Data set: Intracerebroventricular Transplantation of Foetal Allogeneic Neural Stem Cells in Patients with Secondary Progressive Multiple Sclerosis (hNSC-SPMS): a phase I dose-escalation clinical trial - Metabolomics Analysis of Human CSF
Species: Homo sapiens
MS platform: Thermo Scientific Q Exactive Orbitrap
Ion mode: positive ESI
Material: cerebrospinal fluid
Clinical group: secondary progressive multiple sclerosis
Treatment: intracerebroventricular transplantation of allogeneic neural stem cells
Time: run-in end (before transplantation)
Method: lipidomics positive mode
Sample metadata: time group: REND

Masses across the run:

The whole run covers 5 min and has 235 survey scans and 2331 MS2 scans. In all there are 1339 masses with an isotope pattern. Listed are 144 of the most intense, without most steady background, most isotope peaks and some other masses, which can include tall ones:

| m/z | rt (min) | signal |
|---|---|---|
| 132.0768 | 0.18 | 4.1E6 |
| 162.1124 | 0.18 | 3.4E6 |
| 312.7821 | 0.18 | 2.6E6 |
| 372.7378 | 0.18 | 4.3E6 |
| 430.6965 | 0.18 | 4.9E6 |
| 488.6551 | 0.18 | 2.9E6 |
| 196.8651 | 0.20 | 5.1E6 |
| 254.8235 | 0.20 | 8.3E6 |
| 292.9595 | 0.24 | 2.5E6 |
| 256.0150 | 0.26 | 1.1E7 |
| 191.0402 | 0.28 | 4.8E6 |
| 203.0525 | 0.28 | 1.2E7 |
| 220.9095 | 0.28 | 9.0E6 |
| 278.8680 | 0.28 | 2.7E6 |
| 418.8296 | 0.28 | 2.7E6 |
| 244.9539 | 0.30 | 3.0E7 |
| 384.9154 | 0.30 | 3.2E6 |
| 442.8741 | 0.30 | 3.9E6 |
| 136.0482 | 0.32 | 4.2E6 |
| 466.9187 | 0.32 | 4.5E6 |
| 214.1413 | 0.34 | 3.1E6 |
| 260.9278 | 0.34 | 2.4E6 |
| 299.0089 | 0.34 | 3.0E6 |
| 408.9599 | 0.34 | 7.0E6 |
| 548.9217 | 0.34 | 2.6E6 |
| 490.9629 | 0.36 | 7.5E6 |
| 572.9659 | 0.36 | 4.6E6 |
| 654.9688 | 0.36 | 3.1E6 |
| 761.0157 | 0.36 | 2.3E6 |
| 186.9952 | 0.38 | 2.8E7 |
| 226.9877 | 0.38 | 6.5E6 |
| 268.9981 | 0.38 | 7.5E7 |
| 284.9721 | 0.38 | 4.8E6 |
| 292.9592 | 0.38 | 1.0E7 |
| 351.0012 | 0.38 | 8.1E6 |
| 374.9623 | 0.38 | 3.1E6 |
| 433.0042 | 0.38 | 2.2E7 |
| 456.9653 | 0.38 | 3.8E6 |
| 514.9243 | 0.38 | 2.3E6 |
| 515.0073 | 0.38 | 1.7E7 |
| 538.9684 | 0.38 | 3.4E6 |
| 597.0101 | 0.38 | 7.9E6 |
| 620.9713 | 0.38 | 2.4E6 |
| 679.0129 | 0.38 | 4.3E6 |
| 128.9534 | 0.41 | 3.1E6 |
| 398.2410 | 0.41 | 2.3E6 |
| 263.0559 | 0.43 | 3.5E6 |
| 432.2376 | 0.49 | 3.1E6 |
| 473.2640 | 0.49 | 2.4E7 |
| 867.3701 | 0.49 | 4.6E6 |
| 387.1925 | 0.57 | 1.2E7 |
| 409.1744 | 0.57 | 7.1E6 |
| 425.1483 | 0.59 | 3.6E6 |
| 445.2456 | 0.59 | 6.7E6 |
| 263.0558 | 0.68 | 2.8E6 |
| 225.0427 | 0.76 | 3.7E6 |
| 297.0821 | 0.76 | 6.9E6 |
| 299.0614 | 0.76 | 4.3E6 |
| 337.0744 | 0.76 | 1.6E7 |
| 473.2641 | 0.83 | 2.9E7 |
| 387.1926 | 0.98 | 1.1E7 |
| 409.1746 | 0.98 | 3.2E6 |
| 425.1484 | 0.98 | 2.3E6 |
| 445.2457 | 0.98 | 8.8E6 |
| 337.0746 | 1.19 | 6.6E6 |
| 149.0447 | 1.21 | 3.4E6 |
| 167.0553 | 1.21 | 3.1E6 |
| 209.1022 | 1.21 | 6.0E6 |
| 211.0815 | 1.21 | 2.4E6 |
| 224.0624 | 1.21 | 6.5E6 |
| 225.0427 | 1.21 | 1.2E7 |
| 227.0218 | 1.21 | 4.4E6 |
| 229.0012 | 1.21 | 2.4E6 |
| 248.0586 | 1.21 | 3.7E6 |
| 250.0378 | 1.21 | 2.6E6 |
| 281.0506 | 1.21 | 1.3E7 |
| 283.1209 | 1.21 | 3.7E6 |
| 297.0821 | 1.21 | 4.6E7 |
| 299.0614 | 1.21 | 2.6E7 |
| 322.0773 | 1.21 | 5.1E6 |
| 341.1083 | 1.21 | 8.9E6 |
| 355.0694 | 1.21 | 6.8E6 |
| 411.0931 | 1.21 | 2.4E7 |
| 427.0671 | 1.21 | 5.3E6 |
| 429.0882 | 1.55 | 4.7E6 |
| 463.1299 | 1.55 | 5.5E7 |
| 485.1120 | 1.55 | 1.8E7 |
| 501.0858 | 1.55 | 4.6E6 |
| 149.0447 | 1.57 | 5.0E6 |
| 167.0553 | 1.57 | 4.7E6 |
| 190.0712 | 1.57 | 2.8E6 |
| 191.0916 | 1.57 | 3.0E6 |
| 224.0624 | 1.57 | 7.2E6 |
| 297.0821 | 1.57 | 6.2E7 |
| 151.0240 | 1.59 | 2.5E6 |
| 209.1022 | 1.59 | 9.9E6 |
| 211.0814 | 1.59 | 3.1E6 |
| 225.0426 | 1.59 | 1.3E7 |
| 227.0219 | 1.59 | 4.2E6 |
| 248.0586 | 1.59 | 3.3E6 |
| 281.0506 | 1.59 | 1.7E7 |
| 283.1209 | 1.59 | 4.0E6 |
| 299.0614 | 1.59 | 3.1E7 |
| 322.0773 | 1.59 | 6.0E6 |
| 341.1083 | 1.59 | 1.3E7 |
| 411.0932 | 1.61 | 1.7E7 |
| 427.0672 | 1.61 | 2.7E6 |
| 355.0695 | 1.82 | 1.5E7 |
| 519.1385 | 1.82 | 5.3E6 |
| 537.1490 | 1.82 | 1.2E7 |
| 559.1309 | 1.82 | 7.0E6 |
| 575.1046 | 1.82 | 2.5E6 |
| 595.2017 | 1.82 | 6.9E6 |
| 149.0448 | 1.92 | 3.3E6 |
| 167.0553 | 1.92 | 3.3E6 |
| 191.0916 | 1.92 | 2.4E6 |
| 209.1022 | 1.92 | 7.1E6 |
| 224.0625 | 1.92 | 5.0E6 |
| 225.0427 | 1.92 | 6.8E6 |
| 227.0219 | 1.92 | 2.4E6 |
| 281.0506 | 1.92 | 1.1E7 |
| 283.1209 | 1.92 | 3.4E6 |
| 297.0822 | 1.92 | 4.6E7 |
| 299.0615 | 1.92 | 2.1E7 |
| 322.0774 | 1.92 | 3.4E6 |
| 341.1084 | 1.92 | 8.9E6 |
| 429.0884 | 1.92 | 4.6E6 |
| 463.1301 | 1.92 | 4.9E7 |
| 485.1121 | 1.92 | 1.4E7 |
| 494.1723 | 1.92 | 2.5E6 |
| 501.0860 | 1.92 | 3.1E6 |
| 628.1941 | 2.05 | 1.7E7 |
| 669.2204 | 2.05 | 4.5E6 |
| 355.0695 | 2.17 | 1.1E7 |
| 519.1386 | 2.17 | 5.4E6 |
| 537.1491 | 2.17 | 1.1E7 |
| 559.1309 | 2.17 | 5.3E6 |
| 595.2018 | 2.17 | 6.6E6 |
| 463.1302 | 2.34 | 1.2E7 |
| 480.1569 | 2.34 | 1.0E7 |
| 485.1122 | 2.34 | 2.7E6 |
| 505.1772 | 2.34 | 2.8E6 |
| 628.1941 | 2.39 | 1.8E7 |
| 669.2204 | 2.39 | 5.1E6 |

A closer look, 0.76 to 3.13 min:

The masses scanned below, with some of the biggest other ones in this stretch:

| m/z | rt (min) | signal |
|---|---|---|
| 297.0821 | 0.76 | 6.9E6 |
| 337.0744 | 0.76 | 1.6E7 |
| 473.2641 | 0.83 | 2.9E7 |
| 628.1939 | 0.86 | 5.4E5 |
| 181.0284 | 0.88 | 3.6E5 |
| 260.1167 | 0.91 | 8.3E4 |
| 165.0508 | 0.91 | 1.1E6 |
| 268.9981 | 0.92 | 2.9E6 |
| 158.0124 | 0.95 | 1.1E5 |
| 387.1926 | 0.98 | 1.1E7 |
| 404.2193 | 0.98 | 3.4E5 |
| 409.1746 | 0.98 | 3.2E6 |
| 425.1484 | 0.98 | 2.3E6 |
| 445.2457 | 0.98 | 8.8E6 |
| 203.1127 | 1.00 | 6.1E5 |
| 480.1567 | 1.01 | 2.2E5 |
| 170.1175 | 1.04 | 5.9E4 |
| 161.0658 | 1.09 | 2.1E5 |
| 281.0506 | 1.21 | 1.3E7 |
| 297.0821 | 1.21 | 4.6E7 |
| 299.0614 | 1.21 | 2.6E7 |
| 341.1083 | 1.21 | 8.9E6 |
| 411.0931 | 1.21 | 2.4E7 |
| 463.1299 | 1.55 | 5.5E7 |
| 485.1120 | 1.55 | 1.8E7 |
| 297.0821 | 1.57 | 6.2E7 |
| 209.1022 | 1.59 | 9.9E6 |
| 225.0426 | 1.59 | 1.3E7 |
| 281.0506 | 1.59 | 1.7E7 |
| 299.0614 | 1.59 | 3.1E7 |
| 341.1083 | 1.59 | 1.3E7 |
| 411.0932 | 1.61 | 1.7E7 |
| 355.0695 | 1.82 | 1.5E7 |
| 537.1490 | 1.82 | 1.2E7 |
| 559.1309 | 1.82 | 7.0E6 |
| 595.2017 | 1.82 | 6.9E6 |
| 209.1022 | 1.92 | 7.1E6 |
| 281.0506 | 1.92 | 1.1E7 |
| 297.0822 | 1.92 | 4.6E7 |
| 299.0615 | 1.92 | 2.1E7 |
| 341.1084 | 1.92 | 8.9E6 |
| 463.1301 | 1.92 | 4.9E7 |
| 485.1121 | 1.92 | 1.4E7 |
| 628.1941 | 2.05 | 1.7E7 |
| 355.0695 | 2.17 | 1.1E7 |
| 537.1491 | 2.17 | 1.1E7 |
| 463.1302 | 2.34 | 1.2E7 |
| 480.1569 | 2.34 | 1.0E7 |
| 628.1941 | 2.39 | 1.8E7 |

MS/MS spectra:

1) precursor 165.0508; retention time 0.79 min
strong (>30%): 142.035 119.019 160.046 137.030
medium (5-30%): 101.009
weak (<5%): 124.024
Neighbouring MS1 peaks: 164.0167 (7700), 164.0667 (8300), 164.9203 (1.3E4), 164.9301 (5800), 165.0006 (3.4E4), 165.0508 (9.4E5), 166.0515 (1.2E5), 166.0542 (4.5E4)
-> Reads as magnesium adduct ion (MgC6H9N2O2+).

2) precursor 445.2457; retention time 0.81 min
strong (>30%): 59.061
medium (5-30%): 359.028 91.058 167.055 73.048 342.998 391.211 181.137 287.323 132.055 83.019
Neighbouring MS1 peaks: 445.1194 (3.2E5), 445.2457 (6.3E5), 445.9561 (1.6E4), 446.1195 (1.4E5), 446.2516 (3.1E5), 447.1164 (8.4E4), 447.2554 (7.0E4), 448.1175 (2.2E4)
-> Unassigned.

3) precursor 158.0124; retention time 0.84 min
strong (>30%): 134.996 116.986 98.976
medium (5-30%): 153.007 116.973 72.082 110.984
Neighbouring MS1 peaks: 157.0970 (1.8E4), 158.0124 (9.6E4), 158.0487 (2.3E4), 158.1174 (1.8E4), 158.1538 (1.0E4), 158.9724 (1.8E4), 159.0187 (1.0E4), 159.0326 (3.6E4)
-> Likely inorganic or metal-containing ion.

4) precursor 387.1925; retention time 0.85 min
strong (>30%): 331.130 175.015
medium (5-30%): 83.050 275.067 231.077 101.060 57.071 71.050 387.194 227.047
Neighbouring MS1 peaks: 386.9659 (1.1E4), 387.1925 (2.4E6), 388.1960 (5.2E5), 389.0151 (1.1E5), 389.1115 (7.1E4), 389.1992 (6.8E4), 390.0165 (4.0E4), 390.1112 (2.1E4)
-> Best ion formula, uncertain: C21H27N2O5+.
Annotated peaks: m/z 387.194 precursor; m/z 331.130 C17H19N2O5+; m/z 275.067 C13H11N2O5+; m/z 231.077 C12H11N2O3+; m/z 227.047 C12H7N2O3+; m/z 101.060 C5H9O2+; m/z 83.050 C5H7O+; m/z 71.050 C4H7O+; m/z 57.071 C4H9+

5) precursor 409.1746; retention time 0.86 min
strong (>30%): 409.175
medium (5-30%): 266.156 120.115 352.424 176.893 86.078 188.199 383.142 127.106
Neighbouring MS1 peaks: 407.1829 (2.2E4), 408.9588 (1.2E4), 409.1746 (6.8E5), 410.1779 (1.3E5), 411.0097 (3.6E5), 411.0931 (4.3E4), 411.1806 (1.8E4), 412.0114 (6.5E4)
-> Appears at about the same time as scan 4, and together they fit one molecule, C21H26N2O5, as [M+H]+ there and [M+Na]+ here. So this ion is probably C21H26N2NaO5+.

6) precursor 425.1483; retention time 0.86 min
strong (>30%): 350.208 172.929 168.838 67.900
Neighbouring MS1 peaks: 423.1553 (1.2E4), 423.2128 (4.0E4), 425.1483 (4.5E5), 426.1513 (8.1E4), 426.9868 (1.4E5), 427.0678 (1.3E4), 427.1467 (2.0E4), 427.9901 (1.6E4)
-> Appears at about the same time as scan 4, and the two masses fit one molecule, C21H26N2O5, as [M+H]+ there and [M+K]+ here. That would make the ion C21H26KN2O5+.

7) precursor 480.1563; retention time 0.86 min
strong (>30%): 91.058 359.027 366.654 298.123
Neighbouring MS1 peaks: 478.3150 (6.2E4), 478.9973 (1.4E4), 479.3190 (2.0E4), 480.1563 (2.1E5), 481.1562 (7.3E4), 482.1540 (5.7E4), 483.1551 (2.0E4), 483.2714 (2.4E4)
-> Likely siloxane background ion. A better scan would help confirm this.

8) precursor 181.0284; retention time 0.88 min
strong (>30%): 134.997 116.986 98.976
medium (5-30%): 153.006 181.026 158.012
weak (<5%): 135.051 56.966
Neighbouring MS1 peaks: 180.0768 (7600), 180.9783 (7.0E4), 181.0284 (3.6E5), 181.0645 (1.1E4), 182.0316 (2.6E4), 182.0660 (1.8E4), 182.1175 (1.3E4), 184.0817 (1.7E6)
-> Reads as calcium adduct ion (CaC6H9N2O2+).

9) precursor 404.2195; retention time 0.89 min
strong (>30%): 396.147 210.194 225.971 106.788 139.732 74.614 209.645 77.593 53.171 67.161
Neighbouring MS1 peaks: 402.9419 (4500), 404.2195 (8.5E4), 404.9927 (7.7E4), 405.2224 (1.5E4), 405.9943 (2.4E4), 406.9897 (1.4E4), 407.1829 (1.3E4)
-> Best ion formula, uncertain: C21H30N3O5+. This ion alone may not settle the call. Much of the strong signal is not assigned to this ion.

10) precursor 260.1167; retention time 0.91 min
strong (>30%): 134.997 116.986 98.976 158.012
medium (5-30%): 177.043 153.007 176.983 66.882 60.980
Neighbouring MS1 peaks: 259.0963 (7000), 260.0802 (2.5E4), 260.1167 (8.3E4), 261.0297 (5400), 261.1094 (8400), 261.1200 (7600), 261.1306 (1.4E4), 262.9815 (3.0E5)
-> Reads as calcium adduct ion (CaC10H22NO4+).

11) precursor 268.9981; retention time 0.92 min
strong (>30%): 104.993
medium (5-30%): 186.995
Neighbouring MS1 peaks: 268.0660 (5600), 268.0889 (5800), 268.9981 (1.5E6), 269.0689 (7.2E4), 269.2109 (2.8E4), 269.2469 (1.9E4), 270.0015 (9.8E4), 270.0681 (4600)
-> Reads as salt cluster ion (C6H9O6Na4+).

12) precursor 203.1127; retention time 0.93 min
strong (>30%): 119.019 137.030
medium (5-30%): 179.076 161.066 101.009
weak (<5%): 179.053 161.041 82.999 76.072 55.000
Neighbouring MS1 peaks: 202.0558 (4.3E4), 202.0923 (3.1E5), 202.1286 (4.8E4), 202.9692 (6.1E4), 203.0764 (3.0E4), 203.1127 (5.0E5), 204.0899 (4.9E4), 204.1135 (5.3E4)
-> Reads as magnesium adduct ion (MgC8H19O4+).

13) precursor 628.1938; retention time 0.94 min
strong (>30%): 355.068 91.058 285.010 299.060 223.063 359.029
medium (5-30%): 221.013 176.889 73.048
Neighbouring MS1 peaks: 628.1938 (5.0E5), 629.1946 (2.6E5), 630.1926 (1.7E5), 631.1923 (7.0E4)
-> Likely siloxane background ion.

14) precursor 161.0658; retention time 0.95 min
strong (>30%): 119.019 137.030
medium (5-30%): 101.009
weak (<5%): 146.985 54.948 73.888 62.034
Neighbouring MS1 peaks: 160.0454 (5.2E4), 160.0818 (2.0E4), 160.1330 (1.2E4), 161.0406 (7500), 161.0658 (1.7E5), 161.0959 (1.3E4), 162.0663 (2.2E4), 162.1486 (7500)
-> Reads as magnesium adduct ion (MgC5H13O4+).

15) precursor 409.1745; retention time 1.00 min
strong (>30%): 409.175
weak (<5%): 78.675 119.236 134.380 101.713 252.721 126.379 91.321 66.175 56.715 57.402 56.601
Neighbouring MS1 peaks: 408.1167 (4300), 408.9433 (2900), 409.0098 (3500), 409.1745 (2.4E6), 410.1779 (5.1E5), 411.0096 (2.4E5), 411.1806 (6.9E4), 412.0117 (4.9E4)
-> Appears at about the same time as scan 4, and together they fit one molecule, C21H26N2O5, as [M+H]+ there and [M+Na]+ here. That would make the ion C21H26N2NaO5+.

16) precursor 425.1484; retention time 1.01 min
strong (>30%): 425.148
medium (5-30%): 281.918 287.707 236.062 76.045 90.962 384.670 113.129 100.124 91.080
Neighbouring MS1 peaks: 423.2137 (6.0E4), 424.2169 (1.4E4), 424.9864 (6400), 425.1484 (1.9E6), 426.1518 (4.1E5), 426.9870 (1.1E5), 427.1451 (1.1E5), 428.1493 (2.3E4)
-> Appears at about the same time as scan 4, and the two masses fit one molecule, C21H26N2O5, as [M+H]+ there and [M+K]+ here. The ion is then C21H26KN2O5+.

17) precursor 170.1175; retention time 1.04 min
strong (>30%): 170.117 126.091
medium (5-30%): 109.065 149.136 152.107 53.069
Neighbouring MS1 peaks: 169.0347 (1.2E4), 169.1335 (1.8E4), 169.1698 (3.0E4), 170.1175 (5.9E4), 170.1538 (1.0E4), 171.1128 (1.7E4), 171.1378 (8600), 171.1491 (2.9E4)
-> Ion formula C9H16NO2+; adduct and structure open.
Annotated peaks: m/z 170.117 precursor; m/z 152.107 C9H14NO+; m/z 126.091 C7H12NO+; m/z 109.065 C7H9O+

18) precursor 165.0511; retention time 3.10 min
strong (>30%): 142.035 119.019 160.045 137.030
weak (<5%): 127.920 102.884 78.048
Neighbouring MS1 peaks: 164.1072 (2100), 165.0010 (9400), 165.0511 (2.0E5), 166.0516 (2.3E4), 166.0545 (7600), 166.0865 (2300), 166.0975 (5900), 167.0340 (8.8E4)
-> Reads as magnesium adduct ion (MgC6H9N2O2+).

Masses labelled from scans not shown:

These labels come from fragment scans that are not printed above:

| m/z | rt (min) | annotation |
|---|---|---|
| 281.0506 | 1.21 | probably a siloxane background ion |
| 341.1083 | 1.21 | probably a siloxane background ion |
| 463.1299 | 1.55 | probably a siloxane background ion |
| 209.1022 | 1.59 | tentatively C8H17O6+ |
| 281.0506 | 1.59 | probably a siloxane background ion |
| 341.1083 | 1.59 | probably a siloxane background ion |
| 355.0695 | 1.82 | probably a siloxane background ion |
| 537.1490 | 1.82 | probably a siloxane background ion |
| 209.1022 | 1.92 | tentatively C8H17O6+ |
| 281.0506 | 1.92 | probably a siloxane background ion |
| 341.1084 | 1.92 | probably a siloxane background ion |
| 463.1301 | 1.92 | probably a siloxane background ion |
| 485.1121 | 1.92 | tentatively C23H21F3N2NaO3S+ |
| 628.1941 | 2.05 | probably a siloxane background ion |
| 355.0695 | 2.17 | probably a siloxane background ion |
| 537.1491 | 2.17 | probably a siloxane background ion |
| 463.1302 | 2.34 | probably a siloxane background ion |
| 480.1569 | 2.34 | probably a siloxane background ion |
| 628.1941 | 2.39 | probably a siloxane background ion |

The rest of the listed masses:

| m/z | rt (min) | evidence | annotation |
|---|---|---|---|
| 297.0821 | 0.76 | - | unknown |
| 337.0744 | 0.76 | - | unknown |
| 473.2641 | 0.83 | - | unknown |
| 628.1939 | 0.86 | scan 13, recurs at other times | probably a siloxane background ion (perhaps background, or a peak's tail) |
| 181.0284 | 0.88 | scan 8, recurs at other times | probably a calcium adduct ion (perhaps background, or a peak's tail) |
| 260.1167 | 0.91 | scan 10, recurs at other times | probably a calcium adduct ion (perhaps background, or a peak's tail) |
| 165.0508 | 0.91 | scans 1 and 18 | probably a magnesium adduct ion |
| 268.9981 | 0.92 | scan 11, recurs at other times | probably a salt cluster ion (perhaps background, or a peak's tail) |
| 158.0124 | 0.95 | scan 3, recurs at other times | probably an inorganic or metal-containing ion (perhaps background, or a peak's tail) |
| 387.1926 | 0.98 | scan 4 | tentatively C21H27N2O5+, which with 409.1746 and 425.1484 fits [M+H]+ of C21H26N2O5 |
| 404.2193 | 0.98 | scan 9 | tentatively C21H30N3O5+ (the spectrum may be mixed) |
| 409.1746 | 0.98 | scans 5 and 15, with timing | probably [M+Na]+ of the molecule that gives 387.1926 (tentatively C21H26N2O5) |
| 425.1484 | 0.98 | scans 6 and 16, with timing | probably [M+K]+ of the molecule that gives 387.1926 (tentatively C21H26N2O5) |
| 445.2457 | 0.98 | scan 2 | unknown |
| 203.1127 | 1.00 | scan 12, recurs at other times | probably a magnesium adduct ion (perhaps background, or a peak's tail) |
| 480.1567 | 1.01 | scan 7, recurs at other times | probably a siloxane background ion (perhaps background, or a peak's tail) |
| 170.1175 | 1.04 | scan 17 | C9H16NO2+ |
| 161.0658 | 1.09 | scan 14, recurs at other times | probably a magnesium adduct ion (perhaps background, or a peak's tail) |
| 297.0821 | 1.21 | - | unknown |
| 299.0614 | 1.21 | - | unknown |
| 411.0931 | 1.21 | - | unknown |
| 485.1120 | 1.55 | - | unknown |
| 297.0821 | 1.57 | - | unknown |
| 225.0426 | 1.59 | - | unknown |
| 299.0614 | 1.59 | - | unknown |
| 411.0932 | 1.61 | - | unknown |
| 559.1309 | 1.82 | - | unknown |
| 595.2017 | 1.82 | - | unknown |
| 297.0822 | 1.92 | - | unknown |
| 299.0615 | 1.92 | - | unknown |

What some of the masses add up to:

- At 0.98 min, 3 masses probably come from one molecule, C21H26N2O5: 387.1926 [M+H]+, 409.1746 [M+Na]+ and 425.1484 [M+K]+.